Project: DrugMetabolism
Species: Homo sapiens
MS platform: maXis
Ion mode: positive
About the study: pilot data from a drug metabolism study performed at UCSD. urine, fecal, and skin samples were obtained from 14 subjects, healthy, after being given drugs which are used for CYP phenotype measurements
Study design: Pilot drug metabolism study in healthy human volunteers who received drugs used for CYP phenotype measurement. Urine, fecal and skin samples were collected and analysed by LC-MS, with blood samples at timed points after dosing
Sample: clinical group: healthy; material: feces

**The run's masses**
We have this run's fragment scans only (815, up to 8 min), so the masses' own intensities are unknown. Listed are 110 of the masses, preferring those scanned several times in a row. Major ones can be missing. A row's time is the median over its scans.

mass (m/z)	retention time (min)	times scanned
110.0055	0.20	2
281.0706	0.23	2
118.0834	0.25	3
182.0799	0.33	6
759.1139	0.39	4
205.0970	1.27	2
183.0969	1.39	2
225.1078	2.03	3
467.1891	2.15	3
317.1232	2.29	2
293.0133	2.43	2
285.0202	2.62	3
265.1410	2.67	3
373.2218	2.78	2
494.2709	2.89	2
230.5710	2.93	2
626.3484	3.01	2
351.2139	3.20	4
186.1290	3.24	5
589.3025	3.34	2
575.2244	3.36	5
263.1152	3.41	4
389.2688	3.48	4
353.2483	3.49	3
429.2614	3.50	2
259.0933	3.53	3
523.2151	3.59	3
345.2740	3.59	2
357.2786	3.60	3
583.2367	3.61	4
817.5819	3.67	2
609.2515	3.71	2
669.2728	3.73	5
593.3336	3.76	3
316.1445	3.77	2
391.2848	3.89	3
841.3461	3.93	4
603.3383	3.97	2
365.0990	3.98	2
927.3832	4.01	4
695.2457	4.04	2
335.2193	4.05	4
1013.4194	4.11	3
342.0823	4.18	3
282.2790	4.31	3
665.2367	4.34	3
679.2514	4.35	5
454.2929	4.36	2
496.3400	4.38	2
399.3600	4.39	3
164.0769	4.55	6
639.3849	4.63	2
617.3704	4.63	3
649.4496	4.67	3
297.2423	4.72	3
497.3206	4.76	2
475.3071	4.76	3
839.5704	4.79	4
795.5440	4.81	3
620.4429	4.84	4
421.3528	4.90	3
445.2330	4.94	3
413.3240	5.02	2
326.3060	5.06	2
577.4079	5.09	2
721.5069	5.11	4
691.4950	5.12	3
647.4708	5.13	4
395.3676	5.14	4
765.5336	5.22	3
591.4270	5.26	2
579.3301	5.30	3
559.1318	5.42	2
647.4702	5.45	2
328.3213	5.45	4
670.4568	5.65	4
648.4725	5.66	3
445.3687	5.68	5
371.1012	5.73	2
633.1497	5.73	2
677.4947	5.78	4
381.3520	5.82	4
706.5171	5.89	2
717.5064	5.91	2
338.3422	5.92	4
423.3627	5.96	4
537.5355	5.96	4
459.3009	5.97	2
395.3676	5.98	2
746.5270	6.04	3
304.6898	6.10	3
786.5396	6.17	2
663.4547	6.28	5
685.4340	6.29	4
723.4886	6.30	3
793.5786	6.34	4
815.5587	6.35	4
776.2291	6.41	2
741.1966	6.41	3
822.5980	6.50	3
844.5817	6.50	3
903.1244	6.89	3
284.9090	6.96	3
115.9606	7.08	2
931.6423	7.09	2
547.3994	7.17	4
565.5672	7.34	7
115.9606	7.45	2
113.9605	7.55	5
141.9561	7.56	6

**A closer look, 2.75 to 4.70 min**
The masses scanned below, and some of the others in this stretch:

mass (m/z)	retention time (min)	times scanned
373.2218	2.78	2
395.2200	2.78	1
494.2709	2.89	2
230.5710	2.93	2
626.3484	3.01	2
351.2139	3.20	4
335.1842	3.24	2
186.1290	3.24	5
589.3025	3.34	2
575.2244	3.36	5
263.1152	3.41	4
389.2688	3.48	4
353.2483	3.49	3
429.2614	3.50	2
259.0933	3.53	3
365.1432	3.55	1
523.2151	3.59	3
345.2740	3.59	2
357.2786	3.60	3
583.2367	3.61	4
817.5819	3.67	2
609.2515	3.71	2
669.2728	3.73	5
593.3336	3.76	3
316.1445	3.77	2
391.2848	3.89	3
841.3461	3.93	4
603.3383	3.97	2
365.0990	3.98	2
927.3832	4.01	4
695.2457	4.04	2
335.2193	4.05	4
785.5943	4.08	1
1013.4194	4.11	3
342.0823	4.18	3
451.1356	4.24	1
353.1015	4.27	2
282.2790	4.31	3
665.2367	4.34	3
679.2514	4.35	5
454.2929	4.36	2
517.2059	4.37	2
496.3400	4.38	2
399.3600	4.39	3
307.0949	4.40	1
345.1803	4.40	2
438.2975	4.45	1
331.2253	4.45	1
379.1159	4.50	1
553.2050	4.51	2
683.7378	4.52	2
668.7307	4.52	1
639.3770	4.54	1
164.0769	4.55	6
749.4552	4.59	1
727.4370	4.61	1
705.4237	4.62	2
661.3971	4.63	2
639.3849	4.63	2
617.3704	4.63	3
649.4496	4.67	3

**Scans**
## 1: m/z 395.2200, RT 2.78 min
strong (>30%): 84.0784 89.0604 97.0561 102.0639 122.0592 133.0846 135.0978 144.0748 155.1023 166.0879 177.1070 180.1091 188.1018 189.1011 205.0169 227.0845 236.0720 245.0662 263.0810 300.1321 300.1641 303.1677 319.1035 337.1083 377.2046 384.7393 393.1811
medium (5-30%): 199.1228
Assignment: Fragments: 377.2046 C21H25N6O+, 263.0810 C16H11N2O2+, 189.1011 C11H13N2O+, 122.0592 C7H8NO+. [M+H]+ of C21H26N6O2; best candidate, uncertain: Quisinostat, Cn1cc(CNCC2CCN(c3ncc(C(=O)NO)cn3)CC2)c2ccccc21. Estimated probability 0.56.
Ranked candidates for C21H26N6O2 [M+H]+: Quisinostat, Cn1cc(CNCC2CCN(c3ncc(C(=O)NO)cn3)CC2)c2ccccc21 56%; other 44%

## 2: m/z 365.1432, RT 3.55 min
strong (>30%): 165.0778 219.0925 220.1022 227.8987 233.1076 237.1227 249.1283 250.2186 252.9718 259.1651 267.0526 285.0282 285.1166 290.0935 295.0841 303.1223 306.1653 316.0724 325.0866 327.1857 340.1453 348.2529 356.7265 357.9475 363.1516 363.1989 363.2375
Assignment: Ion formula probably C22H22ClN2O+. Another ion of the same compound would help confirm this.

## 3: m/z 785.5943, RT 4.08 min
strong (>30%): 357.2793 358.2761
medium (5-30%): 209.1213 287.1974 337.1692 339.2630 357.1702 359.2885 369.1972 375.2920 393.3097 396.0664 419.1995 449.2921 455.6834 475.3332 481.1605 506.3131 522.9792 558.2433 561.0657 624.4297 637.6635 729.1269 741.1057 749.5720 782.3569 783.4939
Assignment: Fragments: 749.5720 C48H77O6+, 449.2921 C26H41O6+, 357.2793 C24H37O2+, 287.1974 C19H27O2+. Ion formula probably C48H81O8+.

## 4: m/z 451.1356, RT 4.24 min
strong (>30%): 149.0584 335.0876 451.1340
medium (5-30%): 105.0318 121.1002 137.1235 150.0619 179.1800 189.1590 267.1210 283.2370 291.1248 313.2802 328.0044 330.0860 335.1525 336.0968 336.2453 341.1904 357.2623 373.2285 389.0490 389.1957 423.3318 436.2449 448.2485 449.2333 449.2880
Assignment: Fragment formulas: 149.0584 C9H9O2+, 121.1002 C9H13+. Ion formula probably C23H24NaO8+.

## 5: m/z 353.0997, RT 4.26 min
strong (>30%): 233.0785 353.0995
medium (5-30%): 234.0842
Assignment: Likely formula C18H18O6 ([M+Na]+, ion C18H18NaO6+). Estimated probability 0.90.
Ranked candidates for C18H18O6 [M+Na]+: O=C(OCCOCCOC(=O)c1ccccc1O)c1ccccc1 (in silico) 22%; other 78%

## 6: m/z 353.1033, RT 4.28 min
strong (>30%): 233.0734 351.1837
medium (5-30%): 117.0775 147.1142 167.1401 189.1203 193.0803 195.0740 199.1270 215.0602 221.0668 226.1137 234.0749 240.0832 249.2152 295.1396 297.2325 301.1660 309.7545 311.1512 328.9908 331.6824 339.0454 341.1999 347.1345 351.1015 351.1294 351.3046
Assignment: Ion formula probably C18H18NaO6+. A better scan would help confirm this. Some main peaks are unassigned, so the spectrum may be mixed.

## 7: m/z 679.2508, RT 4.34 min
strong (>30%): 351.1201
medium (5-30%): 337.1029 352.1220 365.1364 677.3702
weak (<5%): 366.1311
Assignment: Ion formula probably C38H40NaO10+. Estimated probability 0.60.

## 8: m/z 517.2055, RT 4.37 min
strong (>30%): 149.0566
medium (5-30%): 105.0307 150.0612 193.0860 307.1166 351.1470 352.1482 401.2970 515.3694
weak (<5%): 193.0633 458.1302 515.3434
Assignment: Ion formula probably C27H33O10+. Some main peaks are unassigned, so the spectrum may be mixed.

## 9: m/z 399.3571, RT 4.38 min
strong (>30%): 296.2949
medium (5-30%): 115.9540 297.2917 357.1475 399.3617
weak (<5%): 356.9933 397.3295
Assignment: Assigned product ions: 297.2917 C18H37N2O+, 296.2949 C19H38NO+. Ion formula probably C23H47N2O3+. Estimated probability 0.67.
Ranked candidates for C23H46N2O3 [M+H]+: pendecamaine, CCCCCCCCCCCCCCCC(=O)NCCC[N+](C)(C)CC(=O)[O-] 46%; other 54%

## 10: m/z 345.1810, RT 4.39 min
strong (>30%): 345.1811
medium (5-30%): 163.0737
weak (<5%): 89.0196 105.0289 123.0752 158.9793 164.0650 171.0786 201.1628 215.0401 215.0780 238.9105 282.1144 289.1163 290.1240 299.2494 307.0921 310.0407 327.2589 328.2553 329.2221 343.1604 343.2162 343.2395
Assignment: Losses from the precursor: C4H8 to 289.1163. Likely formula C19H24N2O4 ([M+H]+, ion C19H25N2O4+). A better scan would help confirm this. Estimated probability 0.73.

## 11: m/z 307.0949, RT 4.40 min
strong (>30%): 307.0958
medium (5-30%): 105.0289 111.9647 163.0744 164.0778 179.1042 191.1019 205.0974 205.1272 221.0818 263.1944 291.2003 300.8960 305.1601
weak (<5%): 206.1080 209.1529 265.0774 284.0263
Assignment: Ion formula probably C17H16NaO4+. A better scan would help confirm this.

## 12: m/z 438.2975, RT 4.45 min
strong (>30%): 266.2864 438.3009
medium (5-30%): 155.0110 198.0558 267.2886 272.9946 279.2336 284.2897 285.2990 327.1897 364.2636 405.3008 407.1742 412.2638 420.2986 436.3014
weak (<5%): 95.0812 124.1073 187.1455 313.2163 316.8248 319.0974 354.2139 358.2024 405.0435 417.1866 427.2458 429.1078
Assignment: Composition C21H45NO6P+; not identified further. A better scan would help confirm this.

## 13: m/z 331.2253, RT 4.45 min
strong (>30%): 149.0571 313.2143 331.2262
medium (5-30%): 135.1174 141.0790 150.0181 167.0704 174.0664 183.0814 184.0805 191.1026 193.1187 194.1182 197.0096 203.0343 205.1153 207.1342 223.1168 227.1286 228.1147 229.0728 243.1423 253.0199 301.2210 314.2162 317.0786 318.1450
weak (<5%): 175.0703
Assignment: Losses from the precursor: H2O to 313.2143. Low-mass fragments fit 135.1174 C10H15+. No formula scored well. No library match.

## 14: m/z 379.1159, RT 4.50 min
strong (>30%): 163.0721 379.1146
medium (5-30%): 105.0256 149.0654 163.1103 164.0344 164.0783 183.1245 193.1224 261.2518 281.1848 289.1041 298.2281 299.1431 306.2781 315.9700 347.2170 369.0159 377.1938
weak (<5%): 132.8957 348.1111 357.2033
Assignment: Likely formula C20H20O6 ([M+Na]+, ion C20H20NaO6+). Estimated probability 0.75. Likely class: Benzene and substituted derivatives. A better scan would help confirm this.

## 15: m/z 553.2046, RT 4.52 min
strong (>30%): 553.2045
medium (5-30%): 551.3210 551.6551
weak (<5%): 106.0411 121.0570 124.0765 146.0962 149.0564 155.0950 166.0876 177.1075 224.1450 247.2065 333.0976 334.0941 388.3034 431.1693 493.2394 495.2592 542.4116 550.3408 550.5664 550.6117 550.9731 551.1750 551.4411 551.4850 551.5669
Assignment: Low-mass fragments fit 146.0962 C10H12N+, 124.0765 C7H10NO+. No formula scored well. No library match.

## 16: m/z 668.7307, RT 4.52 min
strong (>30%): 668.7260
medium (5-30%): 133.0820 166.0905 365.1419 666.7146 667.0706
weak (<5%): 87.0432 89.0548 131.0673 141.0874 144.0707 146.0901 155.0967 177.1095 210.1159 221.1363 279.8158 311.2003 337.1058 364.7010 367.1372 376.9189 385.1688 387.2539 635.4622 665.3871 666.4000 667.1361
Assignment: Low-mass fragments fit 146.0901 C5H12N3O2+, 87.0432 C4H7O2+. No formula scored well. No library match.

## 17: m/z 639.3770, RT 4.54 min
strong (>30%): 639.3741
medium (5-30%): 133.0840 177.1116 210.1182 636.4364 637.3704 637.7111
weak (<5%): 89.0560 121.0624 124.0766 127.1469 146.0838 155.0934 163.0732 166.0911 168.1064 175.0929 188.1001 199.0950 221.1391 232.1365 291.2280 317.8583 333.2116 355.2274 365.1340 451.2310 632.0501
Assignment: Low-mass fragments fit 127.1469 C9H19+, 124.0766 C7H10NO+. No formula scored well. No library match.

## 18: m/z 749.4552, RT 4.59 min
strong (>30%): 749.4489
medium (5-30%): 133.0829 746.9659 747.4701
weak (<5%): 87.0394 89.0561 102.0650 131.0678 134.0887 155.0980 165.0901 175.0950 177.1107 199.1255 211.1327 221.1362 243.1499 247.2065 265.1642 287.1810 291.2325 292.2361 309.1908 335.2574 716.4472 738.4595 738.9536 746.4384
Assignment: No formula scored well. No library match.

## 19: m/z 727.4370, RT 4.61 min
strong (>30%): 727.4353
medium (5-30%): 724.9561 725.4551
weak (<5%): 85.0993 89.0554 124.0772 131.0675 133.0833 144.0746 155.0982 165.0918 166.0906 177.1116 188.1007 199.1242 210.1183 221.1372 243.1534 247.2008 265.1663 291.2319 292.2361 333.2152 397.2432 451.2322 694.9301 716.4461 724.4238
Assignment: Low-mass fragments fit 144.0746 C5H10N3O2+, 85.0993 C6H13+. No formula scored well. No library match.

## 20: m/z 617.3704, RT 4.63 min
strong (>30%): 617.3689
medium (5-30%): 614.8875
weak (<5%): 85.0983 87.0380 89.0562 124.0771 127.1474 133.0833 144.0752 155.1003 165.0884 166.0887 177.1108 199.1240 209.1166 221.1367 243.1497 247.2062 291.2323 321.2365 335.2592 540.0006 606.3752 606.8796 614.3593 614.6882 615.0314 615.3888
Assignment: Ion formula probably C28H57O14+. A better scan would help confirm this.

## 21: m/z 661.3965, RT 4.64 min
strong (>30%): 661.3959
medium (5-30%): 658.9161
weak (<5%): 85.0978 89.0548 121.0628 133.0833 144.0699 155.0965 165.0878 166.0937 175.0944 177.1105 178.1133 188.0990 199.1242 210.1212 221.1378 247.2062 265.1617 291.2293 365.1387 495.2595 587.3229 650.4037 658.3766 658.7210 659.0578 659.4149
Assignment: Ion formula probably C30H61O15+.

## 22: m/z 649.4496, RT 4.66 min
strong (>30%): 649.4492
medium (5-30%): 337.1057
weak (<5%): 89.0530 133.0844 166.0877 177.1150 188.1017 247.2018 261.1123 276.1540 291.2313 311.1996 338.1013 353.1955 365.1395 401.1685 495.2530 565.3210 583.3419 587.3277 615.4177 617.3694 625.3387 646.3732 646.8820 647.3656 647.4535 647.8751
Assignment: Ion formula probably C32H66NaO11+. Another ion of the same compound would help confirm this.

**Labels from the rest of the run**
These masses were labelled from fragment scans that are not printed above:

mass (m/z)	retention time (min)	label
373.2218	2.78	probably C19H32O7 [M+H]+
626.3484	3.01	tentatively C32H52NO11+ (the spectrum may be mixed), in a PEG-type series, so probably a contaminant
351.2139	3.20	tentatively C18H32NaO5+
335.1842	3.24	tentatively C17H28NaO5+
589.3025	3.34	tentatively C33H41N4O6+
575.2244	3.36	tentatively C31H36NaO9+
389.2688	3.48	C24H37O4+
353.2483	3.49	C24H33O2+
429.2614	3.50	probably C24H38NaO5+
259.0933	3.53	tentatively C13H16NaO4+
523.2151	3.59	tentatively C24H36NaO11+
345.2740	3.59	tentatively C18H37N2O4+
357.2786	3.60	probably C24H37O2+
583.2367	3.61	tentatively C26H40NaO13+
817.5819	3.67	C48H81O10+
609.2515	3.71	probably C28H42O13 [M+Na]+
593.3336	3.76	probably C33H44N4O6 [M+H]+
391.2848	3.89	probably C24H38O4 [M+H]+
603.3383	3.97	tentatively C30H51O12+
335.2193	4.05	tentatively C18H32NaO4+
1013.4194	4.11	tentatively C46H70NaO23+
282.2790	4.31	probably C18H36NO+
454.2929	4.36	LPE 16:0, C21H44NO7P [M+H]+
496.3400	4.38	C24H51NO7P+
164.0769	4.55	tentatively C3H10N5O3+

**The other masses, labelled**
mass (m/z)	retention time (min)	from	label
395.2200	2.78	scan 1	tentatively Quisinostat, C21H26N6O2 [M+H]+
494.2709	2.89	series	likely a PEG-type polymer or detergent, one of a series 44.026 Da apart in neutral mass
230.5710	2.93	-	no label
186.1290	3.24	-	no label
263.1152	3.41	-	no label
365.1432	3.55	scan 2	tentatively C22H22ClN2O+
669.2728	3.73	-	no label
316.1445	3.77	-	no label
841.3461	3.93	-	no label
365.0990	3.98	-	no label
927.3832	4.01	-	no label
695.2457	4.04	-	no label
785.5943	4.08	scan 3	tentatively C48H81O8+
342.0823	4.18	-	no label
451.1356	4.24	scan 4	tentatively C23H24NaO8+
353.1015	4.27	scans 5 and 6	probably C18H18O6 [M+Na]+
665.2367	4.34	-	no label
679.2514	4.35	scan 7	tentatively C38H40NaO10+
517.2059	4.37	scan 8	tentatively C27H33O10+ (the spectrum may be mixed)
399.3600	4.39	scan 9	tentatively C23H47N2O3+
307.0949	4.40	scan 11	tentatively C17H16NaO4+
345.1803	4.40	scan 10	probably C19H24N2O4 [M+H]+
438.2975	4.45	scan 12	probably C21H45NO6P+
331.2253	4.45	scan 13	no label
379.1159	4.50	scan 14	probably C20H20O6 [M+Na]+
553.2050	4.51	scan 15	no label
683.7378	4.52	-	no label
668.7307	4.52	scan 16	no label
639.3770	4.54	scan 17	no label
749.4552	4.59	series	likely a PEG-type polymer or detergent, one of a series 44.026 Da apart in neutral mass
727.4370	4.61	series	likely a PEG-type polymer or detergent, one of a series 44.026 Da apart in neutral mass
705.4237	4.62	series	likely a PEG-type polymer or detergent, one of a series 44.026 Da apart in neutral mass
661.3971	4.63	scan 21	tentatively C30H61O15+, in a PEG-type series, so probably a contaminant
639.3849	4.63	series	likely a PEG-type polymer or detergent, one of a series 44.026 Da apart in neutral mass
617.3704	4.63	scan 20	tentatively C28H57O14+, in a PEG-type series, so probably a contaminant
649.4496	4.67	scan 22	tentatively C32H66NaO11+